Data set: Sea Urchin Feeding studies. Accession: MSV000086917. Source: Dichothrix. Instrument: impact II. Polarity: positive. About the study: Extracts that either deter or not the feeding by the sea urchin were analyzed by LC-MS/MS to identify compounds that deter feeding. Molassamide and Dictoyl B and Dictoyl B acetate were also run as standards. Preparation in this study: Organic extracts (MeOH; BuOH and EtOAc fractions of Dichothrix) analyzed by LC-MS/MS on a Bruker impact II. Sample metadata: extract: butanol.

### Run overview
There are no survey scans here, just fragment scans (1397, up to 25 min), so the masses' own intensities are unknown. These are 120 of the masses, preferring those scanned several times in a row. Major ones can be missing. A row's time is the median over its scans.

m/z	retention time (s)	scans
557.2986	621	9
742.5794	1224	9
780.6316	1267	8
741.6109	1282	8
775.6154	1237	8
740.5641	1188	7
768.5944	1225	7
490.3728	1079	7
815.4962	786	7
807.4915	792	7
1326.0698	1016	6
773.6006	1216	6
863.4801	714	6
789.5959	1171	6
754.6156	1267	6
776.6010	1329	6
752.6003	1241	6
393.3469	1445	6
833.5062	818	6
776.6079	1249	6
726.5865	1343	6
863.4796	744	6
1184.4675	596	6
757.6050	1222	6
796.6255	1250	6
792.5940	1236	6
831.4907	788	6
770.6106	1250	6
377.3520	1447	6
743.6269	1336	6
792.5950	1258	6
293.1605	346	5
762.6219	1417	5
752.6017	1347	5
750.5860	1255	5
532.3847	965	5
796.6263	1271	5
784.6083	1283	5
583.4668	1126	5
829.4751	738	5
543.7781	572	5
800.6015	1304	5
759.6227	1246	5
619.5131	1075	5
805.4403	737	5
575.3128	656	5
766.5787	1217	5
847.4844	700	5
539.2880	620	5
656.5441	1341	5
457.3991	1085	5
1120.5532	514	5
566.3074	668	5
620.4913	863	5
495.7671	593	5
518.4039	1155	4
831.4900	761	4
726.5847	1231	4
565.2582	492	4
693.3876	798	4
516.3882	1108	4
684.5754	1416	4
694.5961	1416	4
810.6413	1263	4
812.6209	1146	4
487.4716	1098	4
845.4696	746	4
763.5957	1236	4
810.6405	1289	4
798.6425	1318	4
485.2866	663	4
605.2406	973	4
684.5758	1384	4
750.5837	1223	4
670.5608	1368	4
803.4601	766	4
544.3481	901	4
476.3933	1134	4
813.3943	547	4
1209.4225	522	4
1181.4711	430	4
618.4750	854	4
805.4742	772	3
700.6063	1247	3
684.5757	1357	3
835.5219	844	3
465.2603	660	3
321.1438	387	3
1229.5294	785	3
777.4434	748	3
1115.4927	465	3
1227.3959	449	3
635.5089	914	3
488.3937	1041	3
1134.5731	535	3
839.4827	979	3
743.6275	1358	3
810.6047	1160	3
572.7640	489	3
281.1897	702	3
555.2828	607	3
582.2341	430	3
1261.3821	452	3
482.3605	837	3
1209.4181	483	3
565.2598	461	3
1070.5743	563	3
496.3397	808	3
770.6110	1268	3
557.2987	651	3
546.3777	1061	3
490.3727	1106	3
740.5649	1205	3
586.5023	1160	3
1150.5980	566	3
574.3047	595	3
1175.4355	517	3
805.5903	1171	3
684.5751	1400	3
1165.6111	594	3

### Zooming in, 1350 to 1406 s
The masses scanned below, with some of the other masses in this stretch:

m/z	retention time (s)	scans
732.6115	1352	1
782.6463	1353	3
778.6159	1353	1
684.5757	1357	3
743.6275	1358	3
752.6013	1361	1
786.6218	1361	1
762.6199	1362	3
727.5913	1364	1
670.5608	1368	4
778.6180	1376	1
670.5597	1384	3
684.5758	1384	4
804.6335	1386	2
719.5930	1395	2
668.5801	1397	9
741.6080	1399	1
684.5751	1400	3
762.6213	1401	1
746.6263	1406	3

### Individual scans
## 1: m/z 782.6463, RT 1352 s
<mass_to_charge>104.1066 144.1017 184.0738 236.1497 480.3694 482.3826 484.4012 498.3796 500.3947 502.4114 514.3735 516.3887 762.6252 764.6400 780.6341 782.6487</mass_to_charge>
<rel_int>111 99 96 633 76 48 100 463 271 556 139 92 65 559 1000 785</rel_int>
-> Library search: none. No formula scored well. Fragments with one fitting formula: 144.1017 C7H14NO2+, 104.1066 C5H14NO+.

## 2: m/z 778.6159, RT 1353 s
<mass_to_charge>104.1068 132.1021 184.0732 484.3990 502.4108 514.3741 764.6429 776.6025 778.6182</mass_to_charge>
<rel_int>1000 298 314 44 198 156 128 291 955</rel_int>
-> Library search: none. No formula scored well. Fragments with one fitting formula: 132.1021 C6H14NO2+, 104.1068 C5H14NO+. Commonly read as 104.1068 (choline), though other structures fit.

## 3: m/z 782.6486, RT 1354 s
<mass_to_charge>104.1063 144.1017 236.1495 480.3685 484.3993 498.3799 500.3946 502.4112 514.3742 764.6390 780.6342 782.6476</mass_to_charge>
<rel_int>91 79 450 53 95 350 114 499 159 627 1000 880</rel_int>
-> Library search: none. No formula scored well. Losses from the precursor: H2O to 764.6390. Fragments with one fitting formula: 144.1017 C7H14NO2+, 104.1063 C5H14NO+.

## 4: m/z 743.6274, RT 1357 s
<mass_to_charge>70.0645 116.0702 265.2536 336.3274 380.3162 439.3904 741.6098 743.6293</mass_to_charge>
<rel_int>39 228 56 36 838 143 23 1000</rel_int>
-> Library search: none. Candidate ion formulas, none certain: C46H83N2O5+ 0.13. Fragments with one fitting formula: 116.0702 C5H10NO2+.

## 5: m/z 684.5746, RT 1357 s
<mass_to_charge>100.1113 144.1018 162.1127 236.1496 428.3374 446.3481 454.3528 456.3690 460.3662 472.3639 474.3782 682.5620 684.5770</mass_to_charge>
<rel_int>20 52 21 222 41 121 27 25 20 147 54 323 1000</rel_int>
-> DGTS or DGTA betaine lipid; DGTS 30:0; C40H77NO7; [M+H]+.
Peak assignments: 684.5770 C40H78NO7+ precursor; 474.3782 C26H52NO6+; 472.3639 C26H50NO6+; 456.3690 C26H50NO5+; 454.3528 C26H48NO5+; 446.3481 C24H48NO6+; 428.3374 C24H46NO5+; 236.1496 C10H22NO5+; 162.1127 C7H16NO3+; 144.1018 C7H14NO2+; 100.1113 C6H14N+

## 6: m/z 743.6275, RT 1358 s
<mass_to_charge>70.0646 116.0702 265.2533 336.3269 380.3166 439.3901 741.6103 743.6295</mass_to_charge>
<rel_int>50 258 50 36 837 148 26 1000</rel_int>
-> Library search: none. Candidate ion formulas, none certain: C46H83N2O5+ 0.14. Fragments with one fitting formula: 116.0702 C5H10NO2+, 70.0646 C4H8N+.

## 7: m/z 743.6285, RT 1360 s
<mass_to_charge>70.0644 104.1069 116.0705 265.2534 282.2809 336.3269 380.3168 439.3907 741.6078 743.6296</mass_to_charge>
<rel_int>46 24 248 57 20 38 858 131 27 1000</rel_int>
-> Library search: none. Candidate ion formulas, none certain: C46H83N2O5+ 0.19. Fragments with one fitting formula: 116.0705 C5H10NO2+, 70.0644 C4H8N+.

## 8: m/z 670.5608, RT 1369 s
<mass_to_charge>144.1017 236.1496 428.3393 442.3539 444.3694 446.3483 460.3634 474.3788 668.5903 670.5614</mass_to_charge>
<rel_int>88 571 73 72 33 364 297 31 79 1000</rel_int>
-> Level 3: DGTS 29:0 | C39H75NO7 | [M+H]+. Sum composition; the individual chains are not resolved.
Peak assignments: 670.5614 C39H76NO7+ precursor; 474.3788 C26H52NO6+ (C13H24O lost); 460.3634 C25H50NO6+; 446.3483 C24H48NO6+; 444.3694 C25H50NO5+; 442.3539 C25H48NO5+; 236.1496 C10H22NO5+; 144.1017 C7H14NO2+

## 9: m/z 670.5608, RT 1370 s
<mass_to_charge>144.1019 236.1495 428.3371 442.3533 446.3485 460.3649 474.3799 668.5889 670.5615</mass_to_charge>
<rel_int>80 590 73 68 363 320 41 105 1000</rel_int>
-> Fragments are those of a DGTS or DGTA betaine lipid. Mass fits DGTS 29:0, C39H75NO7, as [M+H]+.
Peak assignments: 670.5615 C39H76NO7+ precursor; 474.3799 C26H52NO6+ (C13H24O lost); 446.3485 C24H48NO6+; 442.3533 C25H48NO5+; 428.3371 C24H46NO5+; 236.1495 C10H22NO5+; 144.1019 C7H14NO2+

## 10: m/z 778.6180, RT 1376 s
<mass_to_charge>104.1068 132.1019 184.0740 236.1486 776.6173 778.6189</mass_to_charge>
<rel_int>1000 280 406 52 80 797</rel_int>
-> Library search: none. No formula scored well. Fragments with one fitting formula: 132.1019 C6H14NO2+, 104.1068 C5H14NO+. Commonly read as 104.1068 (choline), though other structures fit.

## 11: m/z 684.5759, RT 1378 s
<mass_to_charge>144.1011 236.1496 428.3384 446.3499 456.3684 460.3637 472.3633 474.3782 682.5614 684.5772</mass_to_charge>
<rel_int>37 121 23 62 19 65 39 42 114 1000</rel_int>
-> [M+H]+ of DGTS 30:0, C40H77NO7 (rule-based lipid annotation).
Peak assignments: 684.5772 C40H78NO7+ precursor; 474.3782 C26H52NO6+; 472.3633 C26H50NO6+; 460.3637 C25H50NO6+; 456.3684 C26H50NO5+; 428.3384 C24H46NO5+; 236.1496 C10H22NO5+; 144.1011 C7H14NO2+

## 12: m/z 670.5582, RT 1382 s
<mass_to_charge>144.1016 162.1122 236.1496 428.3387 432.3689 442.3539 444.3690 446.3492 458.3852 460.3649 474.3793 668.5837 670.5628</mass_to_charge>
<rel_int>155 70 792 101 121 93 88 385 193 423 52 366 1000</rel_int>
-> Fragments are those of a DGTS or DGTA betaine lipid. Mass fits DGTS 29:0, C39H75NO7, as [M+H]+.
Peak assignments: 670.5628 C39H76NO7+ precursor; 474.3793 C26H52NO6+ (C13H24O lost); 458.3852 C26H52NO5+; 444.3690 C25H50NO5+; 442.3539 C25H48NO5+; 432.3689 C24H50NO5+; 236.1496 C10H22NO5+; 162.1122 C7H16NO3+; 144.1016 C7H14NO2+

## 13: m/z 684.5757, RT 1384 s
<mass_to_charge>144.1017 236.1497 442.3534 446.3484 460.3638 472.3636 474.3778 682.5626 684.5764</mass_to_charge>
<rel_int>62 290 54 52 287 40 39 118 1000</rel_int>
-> DGTS or DGTA betaine lipid; DGTS 30:0; C40H77NO7; [M+H]+.
Peak assignments: 684.5764 C40H78NO7+ precursor; 474.3778 C26H52NO6+; 472.3636 C26H50NO6+; 460.3638 C25H50NO6+; 446.3484 C24H48NO6+; 442.3534 C25H48NO5+; 236.1497 C10H22NO5+; 144.1017 C7H14NO2+

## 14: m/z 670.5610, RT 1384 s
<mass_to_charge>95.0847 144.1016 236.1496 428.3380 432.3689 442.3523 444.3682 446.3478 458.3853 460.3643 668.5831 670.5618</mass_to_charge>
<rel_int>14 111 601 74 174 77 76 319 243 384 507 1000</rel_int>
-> Lipid: DGTS 29:0 (C39H75NO7, [M+H]+).
Peak assignments: 670.5618 C39H76NO7+ precursor; 460.3643 C25H50NO6+; 458.3853 C26H52NO5+; 446.3478 C24H48NO6+; 444.3682 C25H50NO5+; 442.3523 C25H48NO5+; 432.3689 C24H50NO5+; 428.3380 C24H46NO5+; 236.1496 C10H22NO5+; 144.1016 C7H14NO2+

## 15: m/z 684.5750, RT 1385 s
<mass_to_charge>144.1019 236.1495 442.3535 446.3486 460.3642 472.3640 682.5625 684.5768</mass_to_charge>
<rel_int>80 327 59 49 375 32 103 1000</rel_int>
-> [M+H]+ of DGTS 30:0, C40H77NO7 (rule-based lipid annotation).
Peak assignments: 684.5768 C40H78NO7+ precursor; 472.3640 C26H50NO6+; 460.3642 C25H50NO6+; 446.3486 C24H48NO6+; 442.3535 C25H48NO5+; 236.1495 C10H22NO5+; 144.1019 C7H14NO2+

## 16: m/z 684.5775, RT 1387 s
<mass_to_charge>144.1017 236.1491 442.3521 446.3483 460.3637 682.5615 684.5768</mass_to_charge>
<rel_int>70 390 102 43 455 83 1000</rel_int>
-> Lipid: DGTS 30:0 (C40H77NO7, [M+H]+).
Peak assignments: 684.5768 C40H78NO7+ precursor; 460.3637 C25H50NO6+; 446.3483 C24H48NO6+; 442.3521 C25H48NO5+; 236.1491 C10H22NO5+; 144.1017 C7H14NO2+

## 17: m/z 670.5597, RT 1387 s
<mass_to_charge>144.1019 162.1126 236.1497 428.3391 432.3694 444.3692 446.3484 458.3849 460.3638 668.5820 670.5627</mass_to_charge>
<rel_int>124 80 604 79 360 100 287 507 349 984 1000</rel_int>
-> Level 3: DGTS 29:0 | C39H75NO7 | [M+H]+.
Peak assignments: 670.5627 C39H76NO7+ precursor; 460.3638 C25H50NO6+; 458.3849 C26H52NO5+; 446.3484 C24H48NO6+; 444.3692 C25H50NO5+; 432.3694 C24H50NO5+; 236.1497 C10H22NO5+; 162.1126 C7H16NO3+; 144.1019 C7H14NO2+

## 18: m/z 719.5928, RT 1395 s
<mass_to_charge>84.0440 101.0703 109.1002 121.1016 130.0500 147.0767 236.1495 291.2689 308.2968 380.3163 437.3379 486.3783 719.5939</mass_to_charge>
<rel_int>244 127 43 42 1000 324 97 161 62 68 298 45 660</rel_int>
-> Best ion formula, uncertain: C43H79N2O6+. (p = 0.69).
Peak assignments: 719.5939 C43H79N2O6+ precursor; 486.3783 C27H52NO6+; 437.3379 C25H45N2O4+; 380.3163 C23H42NO3+; 291.2689 C20H35O+; 236.1495 C10H22NO5+; 147.0767 C5H11N2O3+; 130.0500 C5H8NO3+; 121.1016 C9H13+; 109.1002 C8H13+; 101.0703 C4H9N2O+; 84.0440 C4H6NO+
Possible structures for C43H78N2O6 [M+H]+ (probability): CCCCCCCCC=CCCCCCCCC(=O)OC(CCCCCCCC=CCCCCCCCC)CC(=O)NC(CCC(N)=O)C(=O)O (in silico): 0.11; CCCCCCCCC=CCCCCCCCC(=O)OC(C=CCCCCCCCC)CCCCCCCCC(=O)NC(CCC(N)=O)C(=O)O (in silico): 0.03; CCCCCCC=CCCCCCCCC(=O)OC(CCCC=CCCCCCCCC)CCCCCCCC(=O)NC(CCC(N)=O)C(=O)O (in silico): 0.03; something else: 0.83

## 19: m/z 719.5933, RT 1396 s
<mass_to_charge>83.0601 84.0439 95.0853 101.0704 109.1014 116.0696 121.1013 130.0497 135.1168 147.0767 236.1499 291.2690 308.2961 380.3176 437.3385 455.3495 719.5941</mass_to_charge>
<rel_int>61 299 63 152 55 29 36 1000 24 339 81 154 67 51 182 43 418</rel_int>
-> Best ion formula, uncertain: C43H79N2O6+. (p = 0.69).
Peak assignments: 719.5941 C43H79N2O6+ precursor; 437.3385 C25H45N2O4+; 291.2690 C20H35O+; 236.1499 C10H22NO5+; 147.0767 C5H11N2O3+; 130.0497 C5H8NO3+; 109.1014 C8H13+; 101.0704 C4H9N2O+; 95.0853 C7H11+; 84.0439 C4H6NO+; 83.0601 C4H7N2+
Possible structures for C43H78N2O6 [M+H]+ (probability): CCCCCCCCC=CCCCCCCCC(=O)OC(CCCCCCCC=CCCCCCCCC)CC(=O)NC(CCC(N)=O)C(=O)O (in silico): 0.11; CCCCCCCCC=CCCCCCCCC(=O)OC(C=CCCCCCCCC)CCCCCCCCC(=O)NC(CCC(N)=O)C(=O)O (in silico): 0.03; CCCCCCC=CCCCCCCCC(=O)OC(CCCC=CCCCCCCCC)CCCCCCCC(=O)NC(CCC(N)=O)C(=O)O (in silico): 0.03; something else: 0.83

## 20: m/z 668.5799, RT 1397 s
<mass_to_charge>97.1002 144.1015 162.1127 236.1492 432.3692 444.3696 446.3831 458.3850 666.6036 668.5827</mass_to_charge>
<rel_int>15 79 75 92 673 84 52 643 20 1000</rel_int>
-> Best ion formula, uncertain: C40H78NO6+. (p = 0.54).
Peak assignments: 668.5827 C40H78NO6+ precursor; 458.3850 C26H52NO5+; 446.3831 C25H52NO5+; 444.3696 C25H50NO5+; 432.3692 C24H50NO5+; 236.1492 C10H22NO5+; 162.1127 C7H16NO3+; 144.1015 C7H14NO2+

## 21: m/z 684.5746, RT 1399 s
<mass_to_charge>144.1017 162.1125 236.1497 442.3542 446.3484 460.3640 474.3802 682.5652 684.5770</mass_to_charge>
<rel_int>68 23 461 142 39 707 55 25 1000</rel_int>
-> Level 3: DGTS 30:0 | C40H77NO7 | [M+H]+.
Peak assignments: 684.5770 C40H78NO7+ precursor; 474.3802 C26H52NO6+; 460.3640 C25H50NO6+; 446.3484 C24H48NO6+; 442.3542 C25H48NO5+; 236.1497 C10H22NO5+; 144.1017 C7H14NO2+

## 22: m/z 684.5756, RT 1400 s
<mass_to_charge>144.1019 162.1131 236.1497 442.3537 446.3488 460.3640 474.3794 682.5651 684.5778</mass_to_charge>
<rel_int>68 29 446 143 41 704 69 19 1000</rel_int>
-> Lipid: DGTS 30:0 (C40H77NO7, [M+H]+).
Peak assignments: 684.5778 C40H78NO7+ precursor; 474.3794 C26H52NO6+; 460.3640 C25H50NO6+; 446.3488 C24H48NO6+; 442.3537 C25H48NO5+; 236.1497 C10H22NO5+; 162.1131 C7H16NO3+; 144.1019 C7H14NO2+

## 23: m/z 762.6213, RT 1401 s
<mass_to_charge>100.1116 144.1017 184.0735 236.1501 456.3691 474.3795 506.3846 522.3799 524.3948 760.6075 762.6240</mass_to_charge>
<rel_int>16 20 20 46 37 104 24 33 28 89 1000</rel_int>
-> Fragments are those of a DGTS or DGTA betaine lipid. Mass fits DGTS 36:3, C46H83NO7, as [M+H]+.
Peak assignments: 762.6240 C46H84NO7+ precursor; 524.3948 C30H54NO6+; 522.3799 C30H52NO6+; 506.3846 C30H52NO5+; 474.3795 C26H52NO6+; 456.3691 C26H50NO5+; 144.1017 C7H14NO2+; 100.1116 C6H14N+

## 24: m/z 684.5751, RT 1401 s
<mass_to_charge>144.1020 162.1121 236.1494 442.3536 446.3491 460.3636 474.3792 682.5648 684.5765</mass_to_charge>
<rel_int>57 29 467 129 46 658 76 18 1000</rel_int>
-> DGTS or DGTA betaine lipid; DGTS 30:0; C40H77NO7; [M+H]+.
Peak assignments: 684.5765 C40H78NO7+ precursor; 474.3792 C26H52NO6+; 460.3636 C25H50NO6+; 446.3491 C24H48NO6+; 442.3536 C25H48NO5+; 236.1494 C10H22NO5+; 162.1121 C7H16NO3+; 144.1020 C7H14NO2+

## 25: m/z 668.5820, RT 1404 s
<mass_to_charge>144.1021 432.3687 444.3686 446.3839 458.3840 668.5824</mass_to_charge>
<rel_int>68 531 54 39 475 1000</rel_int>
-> Best ion formula, uncertain: C40H78NO6+. (p = 0.54).
Peak assignments: 668.5824 C40H78NO6+ precursor; 458.3840 C26H52NO5+; 446.3839 C25H52NO5+; 444.3686 C25H50NO5+; 432.3687 C24H50NO5+; 144.1021 C7H14NO2+

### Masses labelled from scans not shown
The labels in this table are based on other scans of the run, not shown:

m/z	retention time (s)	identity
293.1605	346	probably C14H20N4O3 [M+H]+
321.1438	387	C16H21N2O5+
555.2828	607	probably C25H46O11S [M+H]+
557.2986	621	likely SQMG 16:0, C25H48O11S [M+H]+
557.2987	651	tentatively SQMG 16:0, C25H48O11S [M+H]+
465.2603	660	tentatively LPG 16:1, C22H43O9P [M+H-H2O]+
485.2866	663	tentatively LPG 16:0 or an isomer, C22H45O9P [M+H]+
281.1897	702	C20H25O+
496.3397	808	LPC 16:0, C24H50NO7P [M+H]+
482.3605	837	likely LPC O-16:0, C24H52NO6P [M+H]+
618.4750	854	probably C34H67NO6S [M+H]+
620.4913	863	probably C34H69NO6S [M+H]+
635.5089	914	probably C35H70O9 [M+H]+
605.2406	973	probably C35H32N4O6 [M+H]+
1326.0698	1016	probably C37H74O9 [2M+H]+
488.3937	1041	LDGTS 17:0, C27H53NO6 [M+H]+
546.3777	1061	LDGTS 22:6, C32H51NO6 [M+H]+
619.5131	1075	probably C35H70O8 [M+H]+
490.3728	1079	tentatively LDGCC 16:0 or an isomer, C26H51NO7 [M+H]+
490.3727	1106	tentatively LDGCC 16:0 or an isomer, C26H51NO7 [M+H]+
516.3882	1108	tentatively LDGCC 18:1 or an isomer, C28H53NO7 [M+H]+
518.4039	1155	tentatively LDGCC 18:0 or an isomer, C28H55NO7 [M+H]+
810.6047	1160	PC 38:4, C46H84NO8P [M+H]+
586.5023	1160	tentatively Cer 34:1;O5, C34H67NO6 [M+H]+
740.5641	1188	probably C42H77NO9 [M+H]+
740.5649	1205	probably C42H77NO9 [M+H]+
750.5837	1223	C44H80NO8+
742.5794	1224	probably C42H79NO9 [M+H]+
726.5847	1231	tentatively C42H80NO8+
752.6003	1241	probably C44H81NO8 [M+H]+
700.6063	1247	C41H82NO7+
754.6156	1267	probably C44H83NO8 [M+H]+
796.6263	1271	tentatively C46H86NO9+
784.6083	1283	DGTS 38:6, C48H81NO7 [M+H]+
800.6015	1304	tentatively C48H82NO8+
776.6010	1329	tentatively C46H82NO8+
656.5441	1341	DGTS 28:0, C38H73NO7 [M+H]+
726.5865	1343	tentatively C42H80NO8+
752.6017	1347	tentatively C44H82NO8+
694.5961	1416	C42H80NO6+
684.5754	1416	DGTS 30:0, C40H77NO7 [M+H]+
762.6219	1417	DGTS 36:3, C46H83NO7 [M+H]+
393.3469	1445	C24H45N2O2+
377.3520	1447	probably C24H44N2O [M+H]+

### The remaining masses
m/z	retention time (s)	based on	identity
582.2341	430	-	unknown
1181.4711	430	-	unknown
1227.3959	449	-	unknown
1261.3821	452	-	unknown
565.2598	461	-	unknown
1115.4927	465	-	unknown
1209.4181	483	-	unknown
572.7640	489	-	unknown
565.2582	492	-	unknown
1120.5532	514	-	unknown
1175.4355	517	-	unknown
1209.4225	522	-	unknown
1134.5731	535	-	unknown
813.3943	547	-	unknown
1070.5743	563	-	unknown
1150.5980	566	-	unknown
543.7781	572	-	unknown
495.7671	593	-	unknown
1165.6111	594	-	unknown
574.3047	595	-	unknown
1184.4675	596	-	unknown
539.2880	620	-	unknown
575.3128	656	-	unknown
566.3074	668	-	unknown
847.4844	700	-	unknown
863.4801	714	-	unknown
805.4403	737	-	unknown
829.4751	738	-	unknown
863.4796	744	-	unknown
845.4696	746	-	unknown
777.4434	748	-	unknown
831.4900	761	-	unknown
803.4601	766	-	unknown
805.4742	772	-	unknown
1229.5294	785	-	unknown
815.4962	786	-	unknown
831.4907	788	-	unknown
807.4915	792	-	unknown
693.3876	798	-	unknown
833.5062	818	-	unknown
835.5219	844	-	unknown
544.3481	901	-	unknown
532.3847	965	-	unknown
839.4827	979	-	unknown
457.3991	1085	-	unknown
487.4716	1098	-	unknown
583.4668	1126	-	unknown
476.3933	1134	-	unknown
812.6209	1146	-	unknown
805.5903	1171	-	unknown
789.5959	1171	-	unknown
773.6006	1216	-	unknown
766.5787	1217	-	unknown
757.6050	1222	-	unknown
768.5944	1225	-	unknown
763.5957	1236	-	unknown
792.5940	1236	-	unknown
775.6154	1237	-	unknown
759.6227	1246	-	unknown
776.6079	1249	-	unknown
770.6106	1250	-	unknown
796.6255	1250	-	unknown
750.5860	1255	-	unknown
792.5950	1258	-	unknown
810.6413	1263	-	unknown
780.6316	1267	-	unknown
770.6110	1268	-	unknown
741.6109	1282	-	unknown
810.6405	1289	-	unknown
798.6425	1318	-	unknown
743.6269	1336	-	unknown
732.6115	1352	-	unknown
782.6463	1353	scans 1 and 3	unknown
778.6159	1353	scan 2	unknown
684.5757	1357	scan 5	DGTS 30:0, C40H77NO7 [M+H]+
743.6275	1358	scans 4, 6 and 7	unknown
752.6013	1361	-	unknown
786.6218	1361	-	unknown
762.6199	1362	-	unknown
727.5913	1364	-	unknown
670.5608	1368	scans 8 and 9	DGTS 29:0, C39H75NO7 [M+H]+
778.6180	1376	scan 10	unknown
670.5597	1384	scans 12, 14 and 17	DGTS 29:0, C39H75NO7 [M+H]+
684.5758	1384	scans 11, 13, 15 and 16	DGTS 30:0, C40H77NO7 [M+H]+
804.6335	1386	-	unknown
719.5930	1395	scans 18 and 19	tentatively C43H79N2O6+
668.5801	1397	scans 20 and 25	tentatively C40H78NO6+
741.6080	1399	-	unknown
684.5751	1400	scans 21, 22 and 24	DGTS 30:0, C40H77NO7 [M+H]+
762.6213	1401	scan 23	DGTS 36:3, C46H83NO7 [M+H]+
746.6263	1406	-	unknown